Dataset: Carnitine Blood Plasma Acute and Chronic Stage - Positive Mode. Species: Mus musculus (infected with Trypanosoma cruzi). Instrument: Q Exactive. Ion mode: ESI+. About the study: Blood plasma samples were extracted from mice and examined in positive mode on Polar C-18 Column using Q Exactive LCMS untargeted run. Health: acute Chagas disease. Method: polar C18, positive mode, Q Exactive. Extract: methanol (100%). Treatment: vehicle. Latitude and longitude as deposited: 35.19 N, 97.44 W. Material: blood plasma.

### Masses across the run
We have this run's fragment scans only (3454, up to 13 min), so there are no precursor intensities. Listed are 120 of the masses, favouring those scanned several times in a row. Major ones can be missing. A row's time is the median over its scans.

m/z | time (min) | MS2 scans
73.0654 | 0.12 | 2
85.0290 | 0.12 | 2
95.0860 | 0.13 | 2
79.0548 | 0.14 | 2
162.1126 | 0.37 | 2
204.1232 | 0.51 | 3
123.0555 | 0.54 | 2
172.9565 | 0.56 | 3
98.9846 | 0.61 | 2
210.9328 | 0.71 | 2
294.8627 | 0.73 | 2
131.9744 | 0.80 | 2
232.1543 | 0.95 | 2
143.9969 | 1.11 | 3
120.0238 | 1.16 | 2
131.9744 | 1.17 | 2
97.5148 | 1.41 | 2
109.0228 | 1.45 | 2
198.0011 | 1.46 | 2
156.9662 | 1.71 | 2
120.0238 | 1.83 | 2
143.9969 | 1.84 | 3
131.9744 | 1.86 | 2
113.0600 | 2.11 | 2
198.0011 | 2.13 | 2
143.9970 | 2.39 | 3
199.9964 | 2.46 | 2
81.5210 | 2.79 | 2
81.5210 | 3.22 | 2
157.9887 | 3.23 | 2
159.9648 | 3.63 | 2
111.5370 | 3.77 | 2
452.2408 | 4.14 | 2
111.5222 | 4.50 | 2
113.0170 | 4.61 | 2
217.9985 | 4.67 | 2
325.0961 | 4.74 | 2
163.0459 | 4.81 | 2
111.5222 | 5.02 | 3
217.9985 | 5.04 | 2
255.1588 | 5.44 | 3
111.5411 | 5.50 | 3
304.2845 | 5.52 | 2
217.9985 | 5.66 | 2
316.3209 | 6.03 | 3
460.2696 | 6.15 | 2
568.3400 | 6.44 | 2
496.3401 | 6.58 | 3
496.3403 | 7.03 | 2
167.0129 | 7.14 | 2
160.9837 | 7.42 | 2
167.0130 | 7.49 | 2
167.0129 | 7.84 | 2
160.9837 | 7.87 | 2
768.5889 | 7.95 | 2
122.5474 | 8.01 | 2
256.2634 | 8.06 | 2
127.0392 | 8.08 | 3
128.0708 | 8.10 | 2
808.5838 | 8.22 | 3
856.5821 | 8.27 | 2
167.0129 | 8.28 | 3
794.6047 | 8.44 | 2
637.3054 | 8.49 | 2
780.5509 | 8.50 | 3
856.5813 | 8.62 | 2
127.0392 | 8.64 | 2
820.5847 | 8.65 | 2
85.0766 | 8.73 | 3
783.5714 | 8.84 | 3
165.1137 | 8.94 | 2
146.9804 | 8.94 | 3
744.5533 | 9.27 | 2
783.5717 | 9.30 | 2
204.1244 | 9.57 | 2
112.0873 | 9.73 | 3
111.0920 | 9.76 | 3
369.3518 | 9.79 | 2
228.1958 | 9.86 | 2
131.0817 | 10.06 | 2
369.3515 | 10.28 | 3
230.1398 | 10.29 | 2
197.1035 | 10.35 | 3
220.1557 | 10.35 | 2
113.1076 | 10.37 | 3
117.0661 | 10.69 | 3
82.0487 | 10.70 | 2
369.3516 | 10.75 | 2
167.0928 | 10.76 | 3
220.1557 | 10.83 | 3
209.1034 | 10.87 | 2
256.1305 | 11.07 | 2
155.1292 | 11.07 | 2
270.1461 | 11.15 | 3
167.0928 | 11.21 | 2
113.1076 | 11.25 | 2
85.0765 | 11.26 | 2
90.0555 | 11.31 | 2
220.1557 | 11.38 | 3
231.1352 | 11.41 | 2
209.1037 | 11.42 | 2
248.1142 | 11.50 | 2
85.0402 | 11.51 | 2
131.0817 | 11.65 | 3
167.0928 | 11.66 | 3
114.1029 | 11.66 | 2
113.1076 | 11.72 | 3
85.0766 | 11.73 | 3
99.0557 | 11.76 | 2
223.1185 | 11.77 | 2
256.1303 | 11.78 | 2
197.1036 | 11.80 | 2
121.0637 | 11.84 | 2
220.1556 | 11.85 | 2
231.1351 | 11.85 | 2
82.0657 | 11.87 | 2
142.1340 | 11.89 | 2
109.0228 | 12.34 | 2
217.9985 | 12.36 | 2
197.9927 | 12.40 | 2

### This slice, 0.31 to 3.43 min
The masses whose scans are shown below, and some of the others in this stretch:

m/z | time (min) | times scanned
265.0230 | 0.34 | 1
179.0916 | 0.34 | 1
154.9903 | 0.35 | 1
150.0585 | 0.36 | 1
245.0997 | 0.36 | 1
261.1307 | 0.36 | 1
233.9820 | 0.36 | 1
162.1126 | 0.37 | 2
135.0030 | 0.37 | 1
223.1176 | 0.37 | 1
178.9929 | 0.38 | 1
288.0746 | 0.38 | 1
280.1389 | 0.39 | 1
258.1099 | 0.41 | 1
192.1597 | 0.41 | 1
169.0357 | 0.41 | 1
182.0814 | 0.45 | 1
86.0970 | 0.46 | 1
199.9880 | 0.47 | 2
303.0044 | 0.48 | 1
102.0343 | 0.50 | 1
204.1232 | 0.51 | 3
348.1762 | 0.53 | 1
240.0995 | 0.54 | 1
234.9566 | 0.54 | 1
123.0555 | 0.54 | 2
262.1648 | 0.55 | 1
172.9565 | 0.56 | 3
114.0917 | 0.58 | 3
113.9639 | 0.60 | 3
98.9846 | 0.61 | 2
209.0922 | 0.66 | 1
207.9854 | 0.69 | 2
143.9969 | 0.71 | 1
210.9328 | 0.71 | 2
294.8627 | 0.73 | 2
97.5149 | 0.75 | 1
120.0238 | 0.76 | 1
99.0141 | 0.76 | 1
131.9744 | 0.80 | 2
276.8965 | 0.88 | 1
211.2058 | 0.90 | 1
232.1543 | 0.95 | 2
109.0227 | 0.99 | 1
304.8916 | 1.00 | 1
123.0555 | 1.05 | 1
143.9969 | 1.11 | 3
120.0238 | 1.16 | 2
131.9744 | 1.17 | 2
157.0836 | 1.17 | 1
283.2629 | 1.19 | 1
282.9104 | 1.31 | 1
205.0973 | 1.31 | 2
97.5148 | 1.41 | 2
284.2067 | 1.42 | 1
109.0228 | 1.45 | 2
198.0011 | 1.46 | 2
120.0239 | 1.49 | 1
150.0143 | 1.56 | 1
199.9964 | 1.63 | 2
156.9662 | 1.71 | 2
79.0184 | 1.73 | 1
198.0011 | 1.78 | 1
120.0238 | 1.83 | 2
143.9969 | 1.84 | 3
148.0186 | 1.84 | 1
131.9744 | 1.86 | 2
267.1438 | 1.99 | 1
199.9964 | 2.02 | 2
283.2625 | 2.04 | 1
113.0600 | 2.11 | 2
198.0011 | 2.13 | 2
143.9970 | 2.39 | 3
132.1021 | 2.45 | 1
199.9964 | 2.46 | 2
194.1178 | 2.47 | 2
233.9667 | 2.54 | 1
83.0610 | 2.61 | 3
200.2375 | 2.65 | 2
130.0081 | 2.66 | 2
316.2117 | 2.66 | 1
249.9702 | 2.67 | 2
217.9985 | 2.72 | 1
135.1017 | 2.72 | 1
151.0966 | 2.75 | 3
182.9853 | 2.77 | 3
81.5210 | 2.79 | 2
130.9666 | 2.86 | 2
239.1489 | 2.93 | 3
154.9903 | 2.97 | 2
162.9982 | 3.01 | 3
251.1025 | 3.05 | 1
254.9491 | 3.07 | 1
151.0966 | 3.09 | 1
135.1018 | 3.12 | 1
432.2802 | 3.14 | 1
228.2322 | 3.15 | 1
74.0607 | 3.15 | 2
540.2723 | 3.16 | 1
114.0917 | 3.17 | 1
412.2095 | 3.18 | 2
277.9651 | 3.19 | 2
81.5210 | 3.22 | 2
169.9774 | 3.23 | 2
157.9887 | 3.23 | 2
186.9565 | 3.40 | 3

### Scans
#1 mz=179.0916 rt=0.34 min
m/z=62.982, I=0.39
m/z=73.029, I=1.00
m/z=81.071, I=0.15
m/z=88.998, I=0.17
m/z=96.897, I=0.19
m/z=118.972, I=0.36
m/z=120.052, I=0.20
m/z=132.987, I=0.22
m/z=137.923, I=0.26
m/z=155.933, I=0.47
Small ions: 81.071 C6H9+, 73.029 C3H5O2+.

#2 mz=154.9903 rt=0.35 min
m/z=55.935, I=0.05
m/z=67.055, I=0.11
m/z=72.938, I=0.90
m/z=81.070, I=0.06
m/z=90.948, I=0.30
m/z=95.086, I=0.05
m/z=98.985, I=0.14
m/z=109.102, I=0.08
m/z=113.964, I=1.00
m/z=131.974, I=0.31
Likely inorganic or metal-containing ion.

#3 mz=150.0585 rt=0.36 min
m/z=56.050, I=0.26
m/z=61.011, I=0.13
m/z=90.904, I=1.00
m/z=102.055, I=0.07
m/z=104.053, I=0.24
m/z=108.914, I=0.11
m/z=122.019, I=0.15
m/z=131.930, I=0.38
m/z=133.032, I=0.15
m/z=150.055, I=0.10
Likely Methionine, CSCCC(N)C(=O)O (C5H11NO2S, [M+H]+).

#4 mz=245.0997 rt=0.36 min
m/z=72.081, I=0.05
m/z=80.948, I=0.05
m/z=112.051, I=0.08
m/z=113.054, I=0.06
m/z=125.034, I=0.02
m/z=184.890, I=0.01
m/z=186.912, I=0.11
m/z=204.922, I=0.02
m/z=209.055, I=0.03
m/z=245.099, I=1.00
Ion formula probably C9H18NaO6+. This ion alone may not settle the call.

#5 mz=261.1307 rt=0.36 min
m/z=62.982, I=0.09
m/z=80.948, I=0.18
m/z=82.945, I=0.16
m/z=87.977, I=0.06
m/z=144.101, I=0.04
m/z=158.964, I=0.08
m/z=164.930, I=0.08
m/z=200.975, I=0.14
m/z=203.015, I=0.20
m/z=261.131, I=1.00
The ion is C10H22NaO6+. This ion alone may not settle the call.

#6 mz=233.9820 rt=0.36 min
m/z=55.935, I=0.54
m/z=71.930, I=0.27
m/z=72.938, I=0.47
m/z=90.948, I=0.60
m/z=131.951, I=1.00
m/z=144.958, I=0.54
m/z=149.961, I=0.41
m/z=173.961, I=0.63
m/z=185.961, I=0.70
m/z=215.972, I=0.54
Likely inorganic or metal-containing ion.

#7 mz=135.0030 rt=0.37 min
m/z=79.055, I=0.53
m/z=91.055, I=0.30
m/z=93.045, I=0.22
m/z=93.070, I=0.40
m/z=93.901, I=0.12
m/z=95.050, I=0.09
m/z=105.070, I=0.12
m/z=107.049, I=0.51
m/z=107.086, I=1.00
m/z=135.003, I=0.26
Unknown.

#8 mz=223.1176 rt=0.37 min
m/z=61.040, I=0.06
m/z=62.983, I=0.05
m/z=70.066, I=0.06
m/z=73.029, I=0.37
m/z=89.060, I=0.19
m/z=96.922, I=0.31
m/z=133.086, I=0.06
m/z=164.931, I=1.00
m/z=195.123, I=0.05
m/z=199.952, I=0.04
The ion is C9H19O6+. Much of the strong signal is not assigned to this ion.

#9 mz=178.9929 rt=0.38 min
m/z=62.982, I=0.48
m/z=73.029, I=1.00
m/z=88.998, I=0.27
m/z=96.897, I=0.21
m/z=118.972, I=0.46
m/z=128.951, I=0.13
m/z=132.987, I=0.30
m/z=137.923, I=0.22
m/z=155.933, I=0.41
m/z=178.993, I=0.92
Precursor loses CH2O2 to 132.987, C2H4O2 to 118.972.

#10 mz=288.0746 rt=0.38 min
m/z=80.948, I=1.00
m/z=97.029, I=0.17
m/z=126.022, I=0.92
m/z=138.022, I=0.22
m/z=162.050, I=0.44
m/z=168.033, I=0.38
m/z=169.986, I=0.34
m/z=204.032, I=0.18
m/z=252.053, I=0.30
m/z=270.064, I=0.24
Ion C8H18NO8S+, likely [M+H]+ of C8H17NO8S; structure open.
Peaks:
252.053: C8H14NO6S+ (loss of 2 H2O)
204.032: C7H10NO4S+
168.033: C4H10NO4S+ (loss of C4H8O4)
138.022: C3H8NO3S+ (loss of C5H10O5)
126.022: C2H8NO3S+ (loss of C6H10O5)
97.029: C5H5O2+
Candidates for C8H17NO8S [M+H]+, with the chance of each:
O=CC(NCCS(=O)(=O)O)C(O)C(O)C(O)CO (in silico): 0.17
O=C(CNCCS(=O)(=O)O)C(O)C(O)C(O)CO: 0.04
other: 0.79

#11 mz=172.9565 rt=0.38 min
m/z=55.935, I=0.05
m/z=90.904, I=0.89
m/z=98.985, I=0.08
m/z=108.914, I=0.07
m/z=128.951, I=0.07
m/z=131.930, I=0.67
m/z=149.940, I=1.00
Likely inorganic or metal-containing ion.

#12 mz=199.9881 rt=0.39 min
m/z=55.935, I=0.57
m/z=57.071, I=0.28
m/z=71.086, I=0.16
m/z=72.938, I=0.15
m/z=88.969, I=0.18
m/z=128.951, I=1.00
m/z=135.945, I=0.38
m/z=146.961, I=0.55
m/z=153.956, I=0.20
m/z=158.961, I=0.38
Likely inorganic or metal-containing ion.

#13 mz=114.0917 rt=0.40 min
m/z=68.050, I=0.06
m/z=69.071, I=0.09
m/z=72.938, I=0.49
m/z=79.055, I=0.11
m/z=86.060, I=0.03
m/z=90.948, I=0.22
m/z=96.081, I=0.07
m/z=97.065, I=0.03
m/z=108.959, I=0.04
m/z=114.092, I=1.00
Ion C6H12NO+, likely [M+H]+ of C6H11NO; structure open.

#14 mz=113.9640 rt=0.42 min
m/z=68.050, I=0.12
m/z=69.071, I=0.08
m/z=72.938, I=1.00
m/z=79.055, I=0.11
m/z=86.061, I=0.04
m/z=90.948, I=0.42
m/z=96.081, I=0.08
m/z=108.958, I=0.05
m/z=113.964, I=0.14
Reads as iron adduct ion (FeC2H4NO+).

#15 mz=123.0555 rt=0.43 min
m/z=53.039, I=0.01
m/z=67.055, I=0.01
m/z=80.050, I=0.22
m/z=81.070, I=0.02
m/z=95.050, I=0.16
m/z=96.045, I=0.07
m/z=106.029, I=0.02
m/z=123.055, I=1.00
Likely Nicotinamide, NC(=O)c1cccnc1 (C6H6N2O, [M+H]+).
Peaks:
123.055: precursor
106.029: C6H4NO+ (loss of NH3)
96.045: C5H6NO+ (loss of HCN)
80.050: C5H6N+ (loss of HNCO)
67.055: C5H7+ (loss of CN2O)
53.039: C4H5+ (loss of C2H2N2O)
Candidates for C6H6N2O [M+H]+, with the chance of each:
Nicotinamide, NC(=O)c1cccnc1: 0.83
other: 0.17

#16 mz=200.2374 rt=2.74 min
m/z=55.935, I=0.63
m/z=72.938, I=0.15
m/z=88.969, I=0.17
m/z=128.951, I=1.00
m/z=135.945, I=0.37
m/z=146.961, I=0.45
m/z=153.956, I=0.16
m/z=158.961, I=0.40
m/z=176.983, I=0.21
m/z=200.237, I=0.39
Ion formula probably C13H30N+. The call may need more than this one scan. Much of the strong signal is not assigned to this ion.

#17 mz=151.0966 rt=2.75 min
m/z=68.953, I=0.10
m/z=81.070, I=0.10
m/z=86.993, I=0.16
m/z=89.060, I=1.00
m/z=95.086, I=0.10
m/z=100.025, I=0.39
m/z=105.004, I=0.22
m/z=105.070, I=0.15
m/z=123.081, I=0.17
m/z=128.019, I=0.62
Likely Triethylene glycol, OCCOCCOCCO (C6H14O4, [M+H]+). Much of the strong signal is not assigned to this ion.

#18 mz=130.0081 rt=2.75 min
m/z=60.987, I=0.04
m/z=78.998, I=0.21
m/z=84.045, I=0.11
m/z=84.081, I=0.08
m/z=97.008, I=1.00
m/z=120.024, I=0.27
Reads as aluminium adduct ion (AlC3H5NO3+).

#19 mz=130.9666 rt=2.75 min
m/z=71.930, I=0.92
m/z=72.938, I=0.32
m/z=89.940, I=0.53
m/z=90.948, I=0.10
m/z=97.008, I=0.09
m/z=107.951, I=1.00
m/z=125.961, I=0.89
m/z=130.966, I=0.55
Likely inorganic or metal-containing ion.

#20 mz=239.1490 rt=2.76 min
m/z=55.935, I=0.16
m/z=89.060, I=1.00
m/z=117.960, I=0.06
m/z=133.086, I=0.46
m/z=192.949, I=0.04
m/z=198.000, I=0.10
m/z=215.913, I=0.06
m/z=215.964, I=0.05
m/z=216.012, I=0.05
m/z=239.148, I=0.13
Likely pentaethylene glycol, OCCOCCOCCOCCOCCO (C10H22O6, [M+H]+).
Peaks:
239.148: precursor
133.086: C6H13O3+ from *CCOCCOCCO
89.060: C4H9O2+ from *CCOCCO
Candidates for C10H22O6 [M+H]+, with the chance of each:
pentaethylene glycol, OCCOCCOCCOCCOCCO: 0.82
other: 0.18

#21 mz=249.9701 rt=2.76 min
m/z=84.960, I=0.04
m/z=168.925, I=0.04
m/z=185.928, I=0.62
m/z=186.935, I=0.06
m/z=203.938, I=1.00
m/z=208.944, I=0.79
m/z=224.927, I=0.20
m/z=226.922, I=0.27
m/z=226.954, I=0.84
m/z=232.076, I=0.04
Likely inorganic or metal-containing ion.

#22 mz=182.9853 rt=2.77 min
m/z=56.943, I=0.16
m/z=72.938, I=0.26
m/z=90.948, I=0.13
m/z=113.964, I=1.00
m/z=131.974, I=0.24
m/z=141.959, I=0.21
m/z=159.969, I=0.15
Likely inorganic or metal-containing ion.

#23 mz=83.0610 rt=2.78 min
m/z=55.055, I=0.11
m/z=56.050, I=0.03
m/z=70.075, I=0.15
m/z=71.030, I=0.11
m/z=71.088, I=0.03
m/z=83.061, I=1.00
Ion C4H7N2+, likely [M+H]+ of C4H6N2; structure open.

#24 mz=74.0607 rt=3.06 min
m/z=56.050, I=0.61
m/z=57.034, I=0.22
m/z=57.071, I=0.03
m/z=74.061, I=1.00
Ion formula probably C3H8NO+.
Peaks:
74.061: precursor
57.034: C3H5O+ (loss of NH3)
56.050: C3H6N+ (loss of H2O)
Candidates for C3H7NO [M+H]+, with the chance of each:
2-aminoprop-2-en-1-ol, C=C(N)CO: 0.15
N-Methylacetamide, CNC(C)=O: 0.11
Propanamide, CCC(N)=O: 0.09
3-aminoprop-2-en-1-ol, NC=CCO: 0.08
Aminoacetone, CC(=O)CN: 0.07
other: 0.50

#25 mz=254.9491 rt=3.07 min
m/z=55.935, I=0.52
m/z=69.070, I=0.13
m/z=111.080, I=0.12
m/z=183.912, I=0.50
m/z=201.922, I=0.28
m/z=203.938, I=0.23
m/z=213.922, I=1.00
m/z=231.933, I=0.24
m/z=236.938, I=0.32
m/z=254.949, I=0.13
Reads as iron adduct ion (FeC7H6N3O2Cl+).

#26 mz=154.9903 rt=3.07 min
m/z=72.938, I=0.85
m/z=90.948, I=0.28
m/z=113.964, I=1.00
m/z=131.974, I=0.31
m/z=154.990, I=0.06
Likely inorganic or metal-containing ion.

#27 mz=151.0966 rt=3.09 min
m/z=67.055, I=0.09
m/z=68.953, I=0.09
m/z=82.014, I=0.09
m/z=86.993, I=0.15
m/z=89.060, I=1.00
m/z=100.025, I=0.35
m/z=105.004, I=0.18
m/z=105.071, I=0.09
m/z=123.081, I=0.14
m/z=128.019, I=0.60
Likely Triethylene glycol, OCCOCCOCCO (C6H14O4, [M+H]+). Much of the strong signal is not assigned to this ion.

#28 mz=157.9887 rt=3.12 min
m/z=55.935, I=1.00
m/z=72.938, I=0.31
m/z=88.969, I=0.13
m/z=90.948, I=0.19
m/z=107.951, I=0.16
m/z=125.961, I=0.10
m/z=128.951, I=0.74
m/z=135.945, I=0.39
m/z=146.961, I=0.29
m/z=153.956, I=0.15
Likely inorganic or metal-containing ion.

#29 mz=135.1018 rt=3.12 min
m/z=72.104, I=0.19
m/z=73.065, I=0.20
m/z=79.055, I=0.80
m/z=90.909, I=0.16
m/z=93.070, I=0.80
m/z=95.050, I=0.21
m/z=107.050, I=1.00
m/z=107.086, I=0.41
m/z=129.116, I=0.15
Ion formula probably C6H15O3+.

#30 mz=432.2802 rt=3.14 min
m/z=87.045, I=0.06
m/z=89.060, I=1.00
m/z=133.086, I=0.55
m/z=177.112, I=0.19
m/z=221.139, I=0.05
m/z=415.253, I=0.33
Likely Nonaethylene glycol, OCCOCCOCCOCCOCCOCCOCCOCCOCCO (C18H38O10, [M+NH4]+).
Peaks:
415.253: C18H39O10+ (loss of NH3)
221.139: C10H21O5+ from *CCOCCOCCOCCOCCO
177.112: C8H17O4+ from *CCOCCOCCOCCO
133.086: C6H13O3+ from *CCOCCOCCO
89.060: C4H9O2+ from *CCOCCO
87.045: C4H7O2+
Candidates for C18H38O10 [M+NH4]+, with the chance of each:
Nonaethylene glycol, OCCOCCOCCOCCOCCOCCOCCOCCOCCO: 0.88
other: 0.12

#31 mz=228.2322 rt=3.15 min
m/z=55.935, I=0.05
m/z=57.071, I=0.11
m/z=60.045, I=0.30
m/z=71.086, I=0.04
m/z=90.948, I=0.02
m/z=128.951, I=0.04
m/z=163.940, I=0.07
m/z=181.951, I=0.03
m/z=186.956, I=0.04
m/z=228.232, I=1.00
Ion C14H30NO+, likely [M+H]+ of C14H29NO; structure open. This scan alone may not settle the call.
Peaks:
228.232: precursor
71.086: C5H11+ (loss of C9H19NO)
60.045: C2H6NO+ (loss of C12H24)
57.071: C4H9+ (loss of C10H21NO)
Candidates for C14H29NO [M+H]+, with the chance of each:
N-dodecylacetamide, CCCCCCCCCCCCNC(C)=O: 0.43
other: 0.57

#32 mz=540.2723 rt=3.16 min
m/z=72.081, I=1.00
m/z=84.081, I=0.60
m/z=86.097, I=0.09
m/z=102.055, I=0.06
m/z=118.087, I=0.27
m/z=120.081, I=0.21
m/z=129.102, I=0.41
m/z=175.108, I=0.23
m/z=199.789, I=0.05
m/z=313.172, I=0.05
Small ions: 120.081 C8H10N+, 118.087 C5H12NO2+, 102.055 C4H8NO2+, 86.097 C5H12N+, 84.081 C5H10N+, 72.081 C4H10N+.

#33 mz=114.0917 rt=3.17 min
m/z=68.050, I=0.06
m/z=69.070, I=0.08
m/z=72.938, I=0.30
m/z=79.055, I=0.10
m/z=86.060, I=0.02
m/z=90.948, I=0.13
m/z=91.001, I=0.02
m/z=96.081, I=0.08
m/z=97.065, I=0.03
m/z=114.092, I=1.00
Ion C6H12NO+, likely [M+H]+ of C6H11NO; structure open.

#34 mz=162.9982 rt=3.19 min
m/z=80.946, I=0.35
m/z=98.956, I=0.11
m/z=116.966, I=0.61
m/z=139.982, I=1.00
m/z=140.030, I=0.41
Likely inorganic or metal-containing ion.

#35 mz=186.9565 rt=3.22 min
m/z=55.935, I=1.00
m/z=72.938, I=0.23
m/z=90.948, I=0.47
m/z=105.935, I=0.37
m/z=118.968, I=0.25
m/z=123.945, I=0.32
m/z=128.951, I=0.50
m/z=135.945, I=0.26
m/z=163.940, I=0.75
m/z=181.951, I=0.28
Likely inorganic or metal-containing ion.

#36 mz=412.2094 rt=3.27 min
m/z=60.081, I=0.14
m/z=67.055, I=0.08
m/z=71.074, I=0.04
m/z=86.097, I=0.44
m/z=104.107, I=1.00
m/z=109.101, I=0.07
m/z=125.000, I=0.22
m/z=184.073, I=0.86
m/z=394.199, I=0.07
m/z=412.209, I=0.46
Tentatively the lipid LPC 9:1;O (C17H34NO8P, [M+H]+).
Peaks:
412.209: precursor
394.199: C17H33NO7P+ (loss of H2O)
184.073: C5H15NO4P+
125.000: C2H6O4P+
109.101: C8H13+
104.107: C5H14NO+
86.097: C5H12N+
67.055: C5H7+
60.081: C3H10N+

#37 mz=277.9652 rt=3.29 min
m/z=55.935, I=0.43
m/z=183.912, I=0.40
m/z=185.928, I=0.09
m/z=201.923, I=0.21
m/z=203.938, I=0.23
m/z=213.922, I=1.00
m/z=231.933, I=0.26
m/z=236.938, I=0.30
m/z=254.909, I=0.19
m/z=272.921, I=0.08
Likely inorganic or metal-containing ion.

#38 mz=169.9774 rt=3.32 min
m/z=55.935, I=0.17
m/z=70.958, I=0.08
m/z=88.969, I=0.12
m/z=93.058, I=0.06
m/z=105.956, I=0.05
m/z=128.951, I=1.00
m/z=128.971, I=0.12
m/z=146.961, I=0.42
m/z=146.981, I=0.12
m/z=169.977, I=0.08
Likely inorganic or metal-containing ion.

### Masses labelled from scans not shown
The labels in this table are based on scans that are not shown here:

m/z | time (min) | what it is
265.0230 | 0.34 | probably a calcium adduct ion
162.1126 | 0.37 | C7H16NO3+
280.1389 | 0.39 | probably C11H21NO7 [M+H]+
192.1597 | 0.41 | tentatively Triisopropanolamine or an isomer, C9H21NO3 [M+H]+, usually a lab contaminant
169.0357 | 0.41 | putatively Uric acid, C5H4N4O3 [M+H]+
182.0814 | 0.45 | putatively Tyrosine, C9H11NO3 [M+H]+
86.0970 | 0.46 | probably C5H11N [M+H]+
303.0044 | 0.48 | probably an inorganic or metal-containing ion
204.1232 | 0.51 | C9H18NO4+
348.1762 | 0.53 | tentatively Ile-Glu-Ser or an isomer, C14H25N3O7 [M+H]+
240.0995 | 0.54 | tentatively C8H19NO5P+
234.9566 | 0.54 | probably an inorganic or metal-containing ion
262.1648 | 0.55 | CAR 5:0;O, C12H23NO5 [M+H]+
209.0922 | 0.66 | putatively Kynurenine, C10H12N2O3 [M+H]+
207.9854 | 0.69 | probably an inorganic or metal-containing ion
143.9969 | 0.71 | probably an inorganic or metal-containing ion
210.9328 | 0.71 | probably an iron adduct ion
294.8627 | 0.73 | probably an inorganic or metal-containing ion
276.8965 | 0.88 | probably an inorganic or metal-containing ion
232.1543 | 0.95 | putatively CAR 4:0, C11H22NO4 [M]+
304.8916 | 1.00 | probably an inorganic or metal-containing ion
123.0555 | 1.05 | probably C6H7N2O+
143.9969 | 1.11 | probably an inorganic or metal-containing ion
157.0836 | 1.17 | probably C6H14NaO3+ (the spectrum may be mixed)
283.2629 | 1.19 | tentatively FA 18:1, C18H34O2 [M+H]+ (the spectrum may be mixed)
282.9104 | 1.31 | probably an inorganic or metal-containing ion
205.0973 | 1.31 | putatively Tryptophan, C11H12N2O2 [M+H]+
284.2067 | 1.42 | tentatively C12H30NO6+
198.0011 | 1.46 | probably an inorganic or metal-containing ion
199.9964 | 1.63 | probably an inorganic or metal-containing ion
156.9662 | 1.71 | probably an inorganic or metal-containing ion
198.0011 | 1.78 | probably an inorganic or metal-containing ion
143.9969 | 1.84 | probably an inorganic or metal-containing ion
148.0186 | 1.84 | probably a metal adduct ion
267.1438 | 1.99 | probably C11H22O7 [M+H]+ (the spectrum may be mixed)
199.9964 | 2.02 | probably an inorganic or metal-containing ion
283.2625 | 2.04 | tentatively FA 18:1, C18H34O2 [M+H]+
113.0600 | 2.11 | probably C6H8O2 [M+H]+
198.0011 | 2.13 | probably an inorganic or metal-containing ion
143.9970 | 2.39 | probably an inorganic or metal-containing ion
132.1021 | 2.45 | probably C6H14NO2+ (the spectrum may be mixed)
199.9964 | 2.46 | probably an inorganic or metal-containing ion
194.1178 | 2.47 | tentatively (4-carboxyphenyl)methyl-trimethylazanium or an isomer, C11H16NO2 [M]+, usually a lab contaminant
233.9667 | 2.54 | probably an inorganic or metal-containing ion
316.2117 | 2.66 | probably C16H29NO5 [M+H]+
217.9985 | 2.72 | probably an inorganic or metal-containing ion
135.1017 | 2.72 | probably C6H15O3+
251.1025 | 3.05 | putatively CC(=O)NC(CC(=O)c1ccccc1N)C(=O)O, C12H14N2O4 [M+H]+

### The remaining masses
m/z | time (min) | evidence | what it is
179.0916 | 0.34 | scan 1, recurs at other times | unlabelled (perhaps background, or a peak's tail)
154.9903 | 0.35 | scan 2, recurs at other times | probably an inorganic or metal-containing ion (perhaps background, or a peak's tail)
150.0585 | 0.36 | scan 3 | likely Methionine, C5H11NO2S [M+H]+
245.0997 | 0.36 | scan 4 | tentatively C9H18NaO6+
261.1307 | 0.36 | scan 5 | probably C10H22NaO6+
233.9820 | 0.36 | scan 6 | probably an inorganic or metal-containing ion
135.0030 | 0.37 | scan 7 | unlabelled
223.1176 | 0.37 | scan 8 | probably C9H19O6+ (the spectrum may be mixed)
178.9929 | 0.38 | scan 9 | unlabelled
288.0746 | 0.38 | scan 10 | probably C8H17NO8S [M+H]+
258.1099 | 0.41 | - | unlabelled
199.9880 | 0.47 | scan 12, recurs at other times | probably an inorganic or metal-containing ion (perhaps background, or a peak's tail)
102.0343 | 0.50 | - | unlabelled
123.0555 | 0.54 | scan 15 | likely Nicotinamide, C6H6N2O [M+H]+
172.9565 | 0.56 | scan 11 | probably an inorganic or metal-containing ion
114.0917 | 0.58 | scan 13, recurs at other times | probably C6H11NO [M+H]+ (perhaps background, or a peak's tail)
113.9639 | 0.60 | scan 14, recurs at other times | probably an iron adduct ion (perhaps background, or a peak's tail)
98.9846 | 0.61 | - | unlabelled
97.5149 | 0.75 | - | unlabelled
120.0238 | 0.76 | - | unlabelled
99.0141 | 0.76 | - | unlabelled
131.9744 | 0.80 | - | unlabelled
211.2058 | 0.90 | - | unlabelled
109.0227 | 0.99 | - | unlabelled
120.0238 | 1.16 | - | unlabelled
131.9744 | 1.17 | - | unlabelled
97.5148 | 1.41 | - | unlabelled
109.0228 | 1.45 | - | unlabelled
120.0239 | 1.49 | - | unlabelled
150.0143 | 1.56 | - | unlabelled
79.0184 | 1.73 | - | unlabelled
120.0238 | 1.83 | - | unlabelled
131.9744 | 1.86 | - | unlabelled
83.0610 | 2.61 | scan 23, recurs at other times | probably C4H6N2 [M+H]+ (perhaps background, or a peak's tail)
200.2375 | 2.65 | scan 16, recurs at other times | tentatively C13H30N+ (the spectrum may be mixed) (perhaps background, or a peak's tail)
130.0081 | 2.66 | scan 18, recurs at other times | probably an aluminium adduct ion (perhaps background, or a peak's tail)
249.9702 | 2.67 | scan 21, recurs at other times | probably an inorganic or metal-containing ion (perhaps background, or a peak's tail)
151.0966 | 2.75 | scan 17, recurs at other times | likely Triethylene glycol, C6H14O4 [M+H]+ (the spectrum may be mixed), usually a lab contaminant (perhaps background, or a peak's tail)
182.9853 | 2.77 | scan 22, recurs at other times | probably an inorganic or metal-containing ion (perhaps background, or a peak's tail)
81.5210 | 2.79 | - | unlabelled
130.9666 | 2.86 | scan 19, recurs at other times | probably an inorganic or metal-containing ion (perhaps background, or a peak's tail)
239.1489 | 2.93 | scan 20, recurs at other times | likely pentaethylene glycol, C10H22O6 [M+H]+, usually a lab contaminant (perhaps background, or a peak's tail)
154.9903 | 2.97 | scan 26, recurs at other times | probably an inorganic or metal-containing ion (perhaps background, or a peak's tail)
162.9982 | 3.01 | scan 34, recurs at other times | probably an inorganic or metal-containing ion (perhaps background, or a peak's tail)
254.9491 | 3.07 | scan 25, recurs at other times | probably an iron adduct ion (perhaps background, or a peak's tail)
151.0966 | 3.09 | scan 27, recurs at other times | likely Triethylene glycol, C6H14O4 [M+H]+ (the spectrum may be mixed), usually a lab contaminant (perhaps background, or a peak's tail)
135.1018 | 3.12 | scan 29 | tentatively C6H15O3+
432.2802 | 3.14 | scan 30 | likely Nonaethylene glycol, C18H38O10 [M+NH4]+, usually a lab contaminant
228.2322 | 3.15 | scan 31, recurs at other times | probably C14H29NO [M+H]+ (perhaps background, or a peak's tail)
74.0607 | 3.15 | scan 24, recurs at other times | tentatively C3H8NO+ (perhaps background, or a peak's tail)
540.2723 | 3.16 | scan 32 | unlabelled
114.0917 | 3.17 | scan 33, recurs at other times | probably C6H11NO [M+H]+ (perhaps background, or a peak's tail)
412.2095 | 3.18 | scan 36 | tentatively LPC 9:1;O, C17H34NO8P [M+H]+
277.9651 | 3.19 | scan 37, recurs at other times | probably an inorganic or metal-containing ion (perhaps background, or a peak's tail)
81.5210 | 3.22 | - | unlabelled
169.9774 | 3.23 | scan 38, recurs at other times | probably an inorganic or metal-containing ion (perhaps background, or a peak's tail)
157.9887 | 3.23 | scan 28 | probably an inorganic or metal-containing ion
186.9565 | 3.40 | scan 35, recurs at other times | probably an inorganic or metal-containing ion (perhaps background, or a peak's tail)